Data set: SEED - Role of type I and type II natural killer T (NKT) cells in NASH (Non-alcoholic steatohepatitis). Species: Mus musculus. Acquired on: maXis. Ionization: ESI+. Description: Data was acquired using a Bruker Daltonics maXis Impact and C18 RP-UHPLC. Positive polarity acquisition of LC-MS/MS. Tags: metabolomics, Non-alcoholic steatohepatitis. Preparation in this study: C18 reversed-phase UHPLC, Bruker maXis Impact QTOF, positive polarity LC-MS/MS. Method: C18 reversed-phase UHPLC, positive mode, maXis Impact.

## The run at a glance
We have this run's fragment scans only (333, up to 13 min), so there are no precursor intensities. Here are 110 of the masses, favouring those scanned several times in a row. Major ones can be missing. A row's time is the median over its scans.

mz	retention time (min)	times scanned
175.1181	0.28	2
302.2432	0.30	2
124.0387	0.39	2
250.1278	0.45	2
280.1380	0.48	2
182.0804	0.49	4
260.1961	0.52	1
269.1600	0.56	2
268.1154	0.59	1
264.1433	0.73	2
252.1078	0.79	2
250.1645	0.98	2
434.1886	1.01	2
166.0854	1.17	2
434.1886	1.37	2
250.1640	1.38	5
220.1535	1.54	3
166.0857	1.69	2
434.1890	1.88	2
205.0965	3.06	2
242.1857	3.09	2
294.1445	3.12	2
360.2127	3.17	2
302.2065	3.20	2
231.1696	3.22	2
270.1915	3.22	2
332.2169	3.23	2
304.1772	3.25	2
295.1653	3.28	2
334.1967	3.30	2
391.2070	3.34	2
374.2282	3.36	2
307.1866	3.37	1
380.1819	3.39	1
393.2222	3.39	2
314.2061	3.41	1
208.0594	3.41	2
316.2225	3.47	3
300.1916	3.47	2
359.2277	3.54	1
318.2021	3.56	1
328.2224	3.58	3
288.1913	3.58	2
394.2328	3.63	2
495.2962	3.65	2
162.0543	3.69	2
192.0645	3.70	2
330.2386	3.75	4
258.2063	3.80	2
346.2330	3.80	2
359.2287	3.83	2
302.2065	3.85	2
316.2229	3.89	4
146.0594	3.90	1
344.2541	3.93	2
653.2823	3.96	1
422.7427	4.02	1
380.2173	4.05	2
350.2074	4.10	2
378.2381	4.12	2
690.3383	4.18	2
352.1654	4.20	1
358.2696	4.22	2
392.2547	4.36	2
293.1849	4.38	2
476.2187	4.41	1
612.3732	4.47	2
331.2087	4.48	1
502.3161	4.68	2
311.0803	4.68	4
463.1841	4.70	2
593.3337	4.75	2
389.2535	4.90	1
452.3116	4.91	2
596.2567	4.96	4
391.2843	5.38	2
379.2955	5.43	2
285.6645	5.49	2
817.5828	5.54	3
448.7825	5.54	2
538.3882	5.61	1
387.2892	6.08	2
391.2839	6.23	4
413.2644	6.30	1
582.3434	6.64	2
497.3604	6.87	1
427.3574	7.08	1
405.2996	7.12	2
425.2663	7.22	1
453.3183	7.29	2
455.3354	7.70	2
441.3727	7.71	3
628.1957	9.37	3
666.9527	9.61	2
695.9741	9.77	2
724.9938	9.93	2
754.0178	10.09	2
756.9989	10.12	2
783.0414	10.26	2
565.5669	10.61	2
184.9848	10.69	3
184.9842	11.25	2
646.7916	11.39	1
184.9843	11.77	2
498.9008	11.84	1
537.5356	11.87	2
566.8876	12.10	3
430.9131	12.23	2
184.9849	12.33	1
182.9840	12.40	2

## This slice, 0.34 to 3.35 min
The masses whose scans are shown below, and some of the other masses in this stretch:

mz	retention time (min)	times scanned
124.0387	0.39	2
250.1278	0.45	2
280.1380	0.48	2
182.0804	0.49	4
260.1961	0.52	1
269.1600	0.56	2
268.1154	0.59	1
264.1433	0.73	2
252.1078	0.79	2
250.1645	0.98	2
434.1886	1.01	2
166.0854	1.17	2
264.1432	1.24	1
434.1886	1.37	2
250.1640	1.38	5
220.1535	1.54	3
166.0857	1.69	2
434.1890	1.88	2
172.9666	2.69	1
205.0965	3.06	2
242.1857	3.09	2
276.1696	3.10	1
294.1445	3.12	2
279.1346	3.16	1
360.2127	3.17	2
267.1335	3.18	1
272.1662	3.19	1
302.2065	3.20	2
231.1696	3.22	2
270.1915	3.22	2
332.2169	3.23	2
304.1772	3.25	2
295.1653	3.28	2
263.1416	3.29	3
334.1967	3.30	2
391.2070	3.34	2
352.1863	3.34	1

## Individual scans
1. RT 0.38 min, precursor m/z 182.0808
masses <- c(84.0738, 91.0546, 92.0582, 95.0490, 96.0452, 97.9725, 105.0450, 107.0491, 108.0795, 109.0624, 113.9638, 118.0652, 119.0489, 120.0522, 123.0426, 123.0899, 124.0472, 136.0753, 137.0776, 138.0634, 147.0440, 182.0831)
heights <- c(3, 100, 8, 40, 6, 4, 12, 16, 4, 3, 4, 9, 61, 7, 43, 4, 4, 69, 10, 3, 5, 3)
Peaks explained: 136.0753 C8H10NO+, 123.0426 C7H7O2+, 119.0489 C8H7O+, 107.0491 C7H7O+, 95.0490 C6H7O+, 91.0546 C7H7+. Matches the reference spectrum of Tyrosine. Formula C9H11NO3, ion [M+H]+, structure NC(Cc1ccc(O)cc1)C(=O)O. The spectrum does not separate it from 3-Hydroxyphenylalanine (NC(Cc1cccc(O)c1)C(=O)O). (Carboxylic acids and derivatives)

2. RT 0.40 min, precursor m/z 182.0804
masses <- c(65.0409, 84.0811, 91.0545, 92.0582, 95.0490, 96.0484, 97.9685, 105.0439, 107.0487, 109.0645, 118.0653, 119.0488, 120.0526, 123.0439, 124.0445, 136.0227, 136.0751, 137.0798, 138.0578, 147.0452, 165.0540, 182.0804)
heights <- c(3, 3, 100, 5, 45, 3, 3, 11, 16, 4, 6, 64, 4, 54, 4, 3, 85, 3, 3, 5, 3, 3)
Assigned product ions: 136.0751 C8H10NO+, 91.0545 C7H7+. C9H11NO3, seen as [M+H]+. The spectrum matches Tyrosine, NC(Cc1ccc(O)cc1)C(=O)O (MSI level 2). Class: Carboxylic acids and derivatives.

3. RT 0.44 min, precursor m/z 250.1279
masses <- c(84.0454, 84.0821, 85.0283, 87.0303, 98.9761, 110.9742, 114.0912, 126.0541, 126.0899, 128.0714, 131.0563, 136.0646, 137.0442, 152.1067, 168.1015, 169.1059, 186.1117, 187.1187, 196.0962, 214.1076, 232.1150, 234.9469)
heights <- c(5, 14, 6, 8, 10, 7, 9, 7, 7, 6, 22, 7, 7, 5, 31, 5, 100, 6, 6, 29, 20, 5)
Assigned product ions: 214.1076 C10H16NO4+, 186.1117 C9H16NO3+, 168.1015 C9H14NO2+. Ion C10H20NO6+, likely [M+H]+ of C10H19NO6; structure open. Likely class: Carboxylic acids and derivatives.
Structure candidates for C10H19NO6 [M+H]+, most likely first:
CC(C)C(NCC(=O)C(O)C(O)CO)C(=O)O (0.10)
CC(C)C(NCC1(O)OCC(O)C1O)C(=O)O (in silico) (0.06)
CC(C)C(NC(C=O)C(O)C(O)CO)C(=O)O (in silico) (0.03)
none of these (0.81)

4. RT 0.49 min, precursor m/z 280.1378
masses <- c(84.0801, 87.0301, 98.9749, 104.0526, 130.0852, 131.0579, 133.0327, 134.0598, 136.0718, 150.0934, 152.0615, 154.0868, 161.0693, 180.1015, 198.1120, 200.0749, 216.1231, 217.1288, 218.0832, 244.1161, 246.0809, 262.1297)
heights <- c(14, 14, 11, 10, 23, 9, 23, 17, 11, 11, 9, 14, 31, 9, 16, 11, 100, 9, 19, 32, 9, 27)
Peaks explained: 244.1161 C11H18NO5+, 216.1231 C10H18NO4+, 198.1120 C10H16NO3+, 134.0598 C8H8NO+, 130.0852 C6H12NO2+, 84.0801 C5H10N+. Ion C11H22NO7+, likely [M+H]+ of C11H21NO7; structure open. Likely class: Carboxylic acids and derivatives.
Structure candidates for C11H21NO7 [M+H]+, most likely first:
CC(C)C(NC(C=O)C(O)C(O)C(O)CO)C(=O)O (0.18)
CC(C)C(NCC(=O)C(O)C(O)C(O)CO)C(=O)O (0.13)
N-(1-Deoxy-1-fructosyl)valine, CC(C)C(NCC1(O)OC(CO)C(O)C1O)C(=O)O (0.09)
N-(1-deoxy-fructopyranos-1-yl)-valine betaine, CC(C)C(NCC1(O)OCC(O)C(O)C1O)C(=O)O (0.05)
none of these (0.55)

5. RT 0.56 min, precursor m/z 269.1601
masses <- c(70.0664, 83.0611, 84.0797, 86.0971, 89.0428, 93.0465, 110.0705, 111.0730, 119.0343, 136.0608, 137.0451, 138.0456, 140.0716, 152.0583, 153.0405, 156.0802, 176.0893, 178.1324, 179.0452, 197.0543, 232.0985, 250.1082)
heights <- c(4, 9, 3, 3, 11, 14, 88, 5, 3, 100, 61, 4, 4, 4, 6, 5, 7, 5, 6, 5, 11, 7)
Ion C12H21N4O3+, likely [M+H]+ of C12H20N4O3; structure open. Likely class: Carboxylic acids and derivatives.

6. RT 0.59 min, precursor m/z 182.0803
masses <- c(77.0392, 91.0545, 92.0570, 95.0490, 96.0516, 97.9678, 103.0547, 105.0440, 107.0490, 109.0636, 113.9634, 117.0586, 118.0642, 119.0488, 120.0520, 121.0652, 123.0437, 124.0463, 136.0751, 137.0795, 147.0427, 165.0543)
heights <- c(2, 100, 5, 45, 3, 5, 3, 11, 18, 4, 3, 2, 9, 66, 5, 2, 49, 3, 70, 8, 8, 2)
The precursor loses CH2O2 (formic acid (or H2O + CO)) to 136.0751, C2H5NO2 (glycine) to 107.0490. Marker ions: 136.0751 tyrosine immonium, 107.0490 hydroxybenzyl, 91.0545 benzyl/tropylium. [M+H]+, C9H11NO3, NC(Cc1ccc(O)cc1)C(=O)O, Tyrosine [level 2] Isomers are not excluded. Class: Carboxylic acids and derivatives.

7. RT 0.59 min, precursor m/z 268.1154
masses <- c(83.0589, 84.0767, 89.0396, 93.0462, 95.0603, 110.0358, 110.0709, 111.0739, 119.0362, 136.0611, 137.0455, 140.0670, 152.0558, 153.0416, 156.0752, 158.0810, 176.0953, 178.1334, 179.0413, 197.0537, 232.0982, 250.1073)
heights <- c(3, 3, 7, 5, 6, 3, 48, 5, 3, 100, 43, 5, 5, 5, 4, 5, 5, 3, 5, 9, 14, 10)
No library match. No confident formula. Fragments with one fitting formula: 158.0810 C7H12NO3+, 95.0603 C5H7N2+.

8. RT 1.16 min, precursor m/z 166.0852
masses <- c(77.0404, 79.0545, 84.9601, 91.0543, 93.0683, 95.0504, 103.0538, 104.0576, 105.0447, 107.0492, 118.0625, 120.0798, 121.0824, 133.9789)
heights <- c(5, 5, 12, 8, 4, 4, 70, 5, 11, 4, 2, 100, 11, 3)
Fragments: 107.0492 C7H7O+, 103.0538 C8H7+, 91.0543 C7H7+, 79.0545 C6H7+. C9H11NO2, seen as [M+H]+. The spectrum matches Phenylalanine, NC(Cc1ccccc1)C(=O)O (MSI level 2). Stereochemistry is not determined. Belongs to Carboxylic acids and derivatives.

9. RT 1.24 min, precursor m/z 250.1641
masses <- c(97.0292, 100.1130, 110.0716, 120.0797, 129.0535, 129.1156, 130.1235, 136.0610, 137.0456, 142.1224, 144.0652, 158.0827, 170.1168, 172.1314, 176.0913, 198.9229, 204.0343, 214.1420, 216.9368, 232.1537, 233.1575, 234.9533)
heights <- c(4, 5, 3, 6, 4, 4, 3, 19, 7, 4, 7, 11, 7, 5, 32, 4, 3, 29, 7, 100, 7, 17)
Assigned product ions: 232.1537 C11H22NO4+, 214.1420 C11H20NO3+, 176.0913 C7H14NO4+. Ion C11H24NO5+, likely [M+H]+ of C11H23NO5; structure open. Likely class: Organooxygen compounds.
Structure candidates for C11H23NO5 [M+H]+, most likely first:
3,4,5,6-tetrahydroxy-2-(pentylamino)hexanal, CCCCCNC(C=O)C(O)C(O)C(O)CO (0.17)
CC(C)CCNC(C=O)C(O)C(O)C(O)CO (in silico) (0.06)
CC(C)CCNCC1OC(O)(CO)C(O)C1O (0.04)
none of these (0.73)

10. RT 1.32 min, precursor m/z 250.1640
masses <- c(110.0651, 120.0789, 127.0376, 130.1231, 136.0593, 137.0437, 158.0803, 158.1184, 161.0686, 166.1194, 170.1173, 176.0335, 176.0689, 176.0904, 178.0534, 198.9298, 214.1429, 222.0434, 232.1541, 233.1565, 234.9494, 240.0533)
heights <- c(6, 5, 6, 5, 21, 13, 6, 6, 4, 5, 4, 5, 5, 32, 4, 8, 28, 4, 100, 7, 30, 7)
Peaks explained: 232.1541 C11H22NO4+, 214.1429 C11H20NO3+, 176.0904 C7H14NO4+, 137.0437 C4H9O5+, 136.0593 C4H10NO4+, 127.0376 C6H7O3+. Ion C11H24NO5+, likely [M+H]+ of C11H23NO5; structure open. Likely class: Organooxygen compounds.

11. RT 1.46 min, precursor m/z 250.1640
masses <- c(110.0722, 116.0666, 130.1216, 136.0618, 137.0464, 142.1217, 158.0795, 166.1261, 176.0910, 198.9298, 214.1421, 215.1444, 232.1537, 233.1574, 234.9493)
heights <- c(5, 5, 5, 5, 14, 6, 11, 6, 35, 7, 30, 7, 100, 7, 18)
Assigned product ions: 232.1537 C11H22NO4+, 214.1421 C11H20NO3+, 176.0910 C7H14NO4+. Ion C11H24NO5+, likely [M+H]+ of C11H23NO5; structure open. Likely class: Organooxygen compounds.

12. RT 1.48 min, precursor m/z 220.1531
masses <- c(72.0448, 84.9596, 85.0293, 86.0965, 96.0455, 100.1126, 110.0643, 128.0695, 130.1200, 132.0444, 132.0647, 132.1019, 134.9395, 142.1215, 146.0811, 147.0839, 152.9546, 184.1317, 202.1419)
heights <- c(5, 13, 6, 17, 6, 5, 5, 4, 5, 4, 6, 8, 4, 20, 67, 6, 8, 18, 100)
Assigned product ions: 202.1419 C10H20NO3+, 146.0811 C6H12NO3+, 142.1215 C8H16NO+. Ion C10H22NO4+, likely [M+H]+ of C10H21NO4; structure open.

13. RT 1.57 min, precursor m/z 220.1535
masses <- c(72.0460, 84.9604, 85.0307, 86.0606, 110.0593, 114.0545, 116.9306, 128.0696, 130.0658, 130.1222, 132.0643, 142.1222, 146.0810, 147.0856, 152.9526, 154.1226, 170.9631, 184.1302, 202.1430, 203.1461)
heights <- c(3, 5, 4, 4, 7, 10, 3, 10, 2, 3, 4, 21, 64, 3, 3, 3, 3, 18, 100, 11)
Assigned ions: 202.1430 C10H20NO3+, 146.0810 C6H12NO3+, 142.1222 C8H16NO+, 132.0643 C5H10NO3+, 114.0545 C5H8NO2+, 110.0593 C6H8NO+. Tentatively Miglustat, CCCCN1CC(O)C(O)C(O)C1CO (C10H21NO4, [M+H]+).
Structure candidates for C10H21NO4 [M+H]+, most likely first:
Miglustat, CCCCN1CC(O)C(O)C(O)C1CO (0.51)
CCCCCN1CC(O)C(O)C(O)C1O (in silico) (0.04)
none of these (0.45)

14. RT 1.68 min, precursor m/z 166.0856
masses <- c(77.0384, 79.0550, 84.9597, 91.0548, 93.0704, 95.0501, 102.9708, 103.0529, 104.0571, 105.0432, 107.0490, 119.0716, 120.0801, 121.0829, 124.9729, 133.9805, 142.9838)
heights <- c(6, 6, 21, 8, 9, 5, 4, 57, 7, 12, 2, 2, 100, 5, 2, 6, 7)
Assigned product ions: 103.0529 C8H7+, 93.0704 C7H9+, 91.0548 C7H7+. C9H11NO2, seen as [M+H]+; assigned to Phenylalanine, NC(Cc1ccccc1)C(=O)O. Likely class: Carboxylic acids and derivatives.
Structure candidates for C9H11NO2 [M+H]+, most likely first:
Phenylalanine, NC(Cc1ccccc1)C(=O)O (0.91)
none of these (0.09)

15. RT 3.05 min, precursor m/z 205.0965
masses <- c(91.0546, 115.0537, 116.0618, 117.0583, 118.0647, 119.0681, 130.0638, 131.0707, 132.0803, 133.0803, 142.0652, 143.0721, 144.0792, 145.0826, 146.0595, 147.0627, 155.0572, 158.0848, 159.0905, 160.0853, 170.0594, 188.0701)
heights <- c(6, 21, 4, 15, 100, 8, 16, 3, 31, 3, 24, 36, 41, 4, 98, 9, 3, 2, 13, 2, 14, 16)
Peaks explained: 146.0595 C9H8NO+, 142.0652 C10H8N+, 132.0803 C9H10N+, 130.0638 C9H8N+, 118.0647 C8H8N+, 115.0537 C9H7+. Level 2: Tryptophan | C11H12N2O2 | [M+H]+ | NC(Cc1c[nH]c2ccccc12)C(=O)O. Compound class: Organoheterocyclic compounds > Indoles and derivatives.

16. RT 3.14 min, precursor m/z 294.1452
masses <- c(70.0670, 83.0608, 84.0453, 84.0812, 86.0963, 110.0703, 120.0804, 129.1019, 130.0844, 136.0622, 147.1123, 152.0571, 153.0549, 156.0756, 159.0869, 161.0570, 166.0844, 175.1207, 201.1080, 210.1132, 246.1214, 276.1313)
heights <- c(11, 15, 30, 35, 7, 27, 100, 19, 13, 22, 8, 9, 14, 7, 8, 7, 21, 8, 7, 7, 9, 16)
Assigned ions: 110.0703 C5H8N3+, 84.0812 C5H10N+. Likely Gln-Phe, NC(=O)CCC(N)C(=O)NC(Cc1ccccc1)C(=O)O or a close isomer (C14H19N3O4, [M+H]+). Likely class: Carboxylic acids and derivatives.

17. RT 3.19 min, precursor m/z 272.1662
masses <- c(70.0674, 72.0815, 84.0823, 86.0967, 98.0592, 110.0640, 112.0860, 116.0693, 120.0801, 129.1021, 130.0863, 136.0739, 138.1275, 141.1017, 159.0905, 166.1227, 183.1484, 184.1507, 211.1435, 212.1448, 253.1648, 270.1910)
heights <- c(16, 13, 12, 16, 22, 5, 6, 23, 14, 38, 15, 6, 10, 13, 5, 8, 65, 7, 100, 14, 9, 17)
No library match. No confident formula. Fragments with one fitting formula: 138.1275 C9H16N+, 130.0863 C6H12NO2+, 116.0693 C5H10NO2+, 86.0967 C5H12N+, 72.0815 C4H10N+.

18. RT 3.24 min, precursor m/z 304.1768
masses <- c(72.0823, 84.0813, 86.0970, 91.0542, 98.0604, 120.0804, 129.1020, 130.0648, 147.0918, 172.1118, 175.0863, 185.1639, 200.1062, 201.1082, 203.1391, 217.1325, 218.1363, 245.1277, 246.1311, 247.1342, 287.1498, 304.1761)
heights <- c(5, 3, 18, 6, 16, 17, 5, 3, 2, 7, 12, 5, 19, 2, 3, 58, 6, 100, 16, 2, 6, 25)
Fragments: 245.1277 C14H17N2O2+, 217.1325 C13H17N2O+, 200.1062 C13H14NO+. Likely N=C(N)NCCCC1NC(=O)C(Cc2ccccc2)NC1=O or a close isomer (C15H21N5O2, [M+H]+). Likely class: Carboxylic acids and derivatives.

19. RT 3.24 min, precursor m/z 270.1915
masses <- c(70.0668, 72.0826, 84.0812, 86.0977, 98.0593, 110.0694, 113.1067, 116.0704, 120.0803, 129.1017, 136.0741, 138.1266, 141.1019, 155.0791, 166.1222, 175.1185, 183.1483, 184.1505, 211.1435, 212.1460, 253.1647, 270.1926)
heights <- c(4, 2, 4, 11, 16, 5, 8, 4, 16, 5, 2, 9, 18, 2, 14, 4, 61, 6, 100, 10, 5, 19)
Peaks explained: 211.1435 C11H19N2O2+, 183.1483 C10H19N2O+, 141.1019 C7H13N2O+. Ion C12H24N5O2+, likely [M+H]+ of C12H23N5O2; structure open. Likely class: Carboxylic acids and derivatives.
Structure candidates for C12H23N5O2 [M+H]+, most likely first:
cyclo(L-Leu-Arg), CC(C)CC1NC(=O)C(CCCNC(=N)N)NC1=O (0.44)
CCC(C)C1NC(=O)C(CCCNC(=N)N)NC1=O (in silico) (0.07)
none of these (0.49)

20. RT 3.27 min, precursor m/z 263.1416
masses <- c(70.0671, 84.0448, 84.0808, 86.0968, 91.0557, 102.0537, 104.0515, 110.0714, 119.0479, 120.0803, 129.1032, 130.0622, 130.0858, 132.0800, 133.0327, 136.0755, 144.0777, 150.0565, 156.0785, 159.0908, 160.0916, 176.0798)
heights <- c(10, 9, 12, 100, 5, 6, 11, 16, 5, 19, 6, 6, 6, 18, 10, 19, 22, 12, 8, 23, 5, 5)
Fragment formulas: 159.0908 C10H11N2+, 136.0755 C8H10NO+, 132.0800 C9H10N+, 104.0515 C4H10NS+, 86.0968 C5H12N+, 84.0808 C5H10N+. Tentatively H-Ile-Met-OH, CCC(C)C(N)C(=O)NC(CCSC)C(=O)O or a related isomer (C11H22N2O3S, [M+H]+). Likely class: Carboxylic acids and derivatives.

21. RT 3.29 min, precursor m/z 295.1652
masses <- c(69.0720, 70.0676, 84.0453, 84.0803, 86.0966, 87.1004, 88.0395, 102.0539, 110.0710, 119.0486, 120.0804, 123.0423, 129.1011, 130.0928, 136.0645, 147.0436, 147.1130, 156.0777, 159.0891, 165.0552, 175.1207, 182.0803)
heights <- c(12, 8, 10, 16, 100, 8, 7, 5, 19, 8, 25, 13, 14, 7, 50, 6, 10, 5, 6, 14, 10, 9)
Fragments: 182.0803 C9H12NO3+, 147.1130 C6H15N2O2+, 129.1011 C6H13N2O+, 119.0486 C8H7O+, 86.0966 C5H12N+, 84.0803 C5H10N+. Tentatively H-Leu-Tyr-OH, CC(C)CC(N)C(=O)NC(Cc1ccc(O)cc1)C(=O)O or a related isomer (C15H22N2O4, [M+H]+). Likely class: Carboxylic acids and derivatives.

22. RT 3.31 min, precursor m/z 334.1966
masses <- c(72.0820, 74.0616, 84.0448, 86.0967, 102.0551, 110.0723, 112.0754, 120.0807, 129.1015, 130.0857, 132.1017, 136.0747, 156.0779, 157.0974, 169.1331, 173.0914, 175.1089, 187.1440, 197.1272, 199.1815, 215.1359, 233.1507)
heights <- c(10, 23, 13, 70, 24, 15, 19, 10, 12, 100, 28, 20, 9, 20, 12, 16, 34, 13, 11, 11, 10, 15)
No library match. Formula candidates: C14H28N3O6+ 0.23. Fragments with one fitting formula: 173.0914 C7H13N2O3+, 102.0551 C4H8NO2+, 86.0967 C5H12N+, 84.0448 C4H6NO+.

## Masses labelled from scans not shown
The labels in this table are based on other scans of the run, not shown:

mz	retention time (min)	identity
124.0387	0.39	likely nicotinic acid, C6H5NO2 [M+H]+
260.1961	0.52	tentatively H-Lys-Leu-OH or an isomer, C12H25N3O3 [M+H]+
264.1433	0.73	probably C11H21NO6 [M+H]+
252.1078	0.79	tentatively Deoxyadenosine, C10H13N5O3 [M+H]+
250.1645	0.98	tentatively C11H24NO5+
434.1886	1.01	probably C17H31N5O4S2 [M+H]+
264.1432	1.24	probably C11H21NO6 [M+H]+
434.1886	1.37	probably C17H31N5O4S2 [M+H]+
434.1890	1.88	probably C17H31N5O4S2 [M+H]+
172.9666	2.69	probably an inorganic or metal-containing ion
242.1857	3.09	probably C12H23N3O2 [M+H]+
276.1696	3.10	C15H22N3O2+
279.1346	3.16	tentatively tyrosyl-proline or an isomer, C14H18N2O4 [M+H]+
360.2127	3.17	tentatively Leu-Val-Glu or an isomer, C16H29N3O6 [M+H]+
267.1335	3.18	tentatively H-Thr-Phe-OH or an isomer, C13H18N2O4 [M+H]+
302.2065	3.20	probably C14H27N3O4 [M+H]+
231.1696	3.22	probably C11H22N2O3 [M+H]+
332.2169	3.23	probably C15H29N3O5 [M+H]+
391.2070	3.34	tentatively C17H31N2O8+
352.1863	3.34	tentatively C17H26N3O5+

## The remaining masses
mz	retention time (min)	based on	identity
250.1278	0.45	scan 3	probably C10H19NO6 [M+H]+
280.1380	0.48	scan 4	probably C11H21NO7 [M+H]+
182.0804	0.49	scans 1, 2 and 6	putatively Tyrosine or an isomer, C9H11NO3 [M+H]+
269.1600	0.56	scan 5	probably C12H20N4O3 [M+H]+
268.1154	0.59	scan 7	not assigned
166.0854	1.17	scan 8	putatively Phenylalanine, C9H11NO2 [M+H]+
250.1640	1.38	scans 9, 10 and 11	probably C11H23NO5 [M+H]+
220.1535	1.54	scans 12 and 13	tentatively Miglustat, C10H21NO4 [M+H]+
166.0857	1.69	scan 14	Phenylalanine, C9H11NO2 [M+H]+
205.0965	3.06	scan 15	putatively Tryptophan, C11H12N2O2 [M+H]+
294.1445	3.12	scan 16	likely Gln-Phe or an isomer, C14H19N3O4 [M+H]+
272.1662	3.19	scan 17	not assigned
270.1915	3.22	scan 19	probably C12H23N5O2 [M+H]+
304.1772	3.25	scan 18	likely N=C(N)NCCCC1NC(=O)C(Cc2ccccc2)NC1=O or an isomer, C15H21N5O2 [M+H]+
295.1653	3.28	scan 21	tentatively H-Leu-Tyr-OH or an isomer, C15H22N2O4 [M+H]+
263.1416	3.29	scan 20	tentatively H-Ile-Met-OH or an isomer, C11H22N2O3S [M+H]+
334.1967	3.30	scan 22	not assigned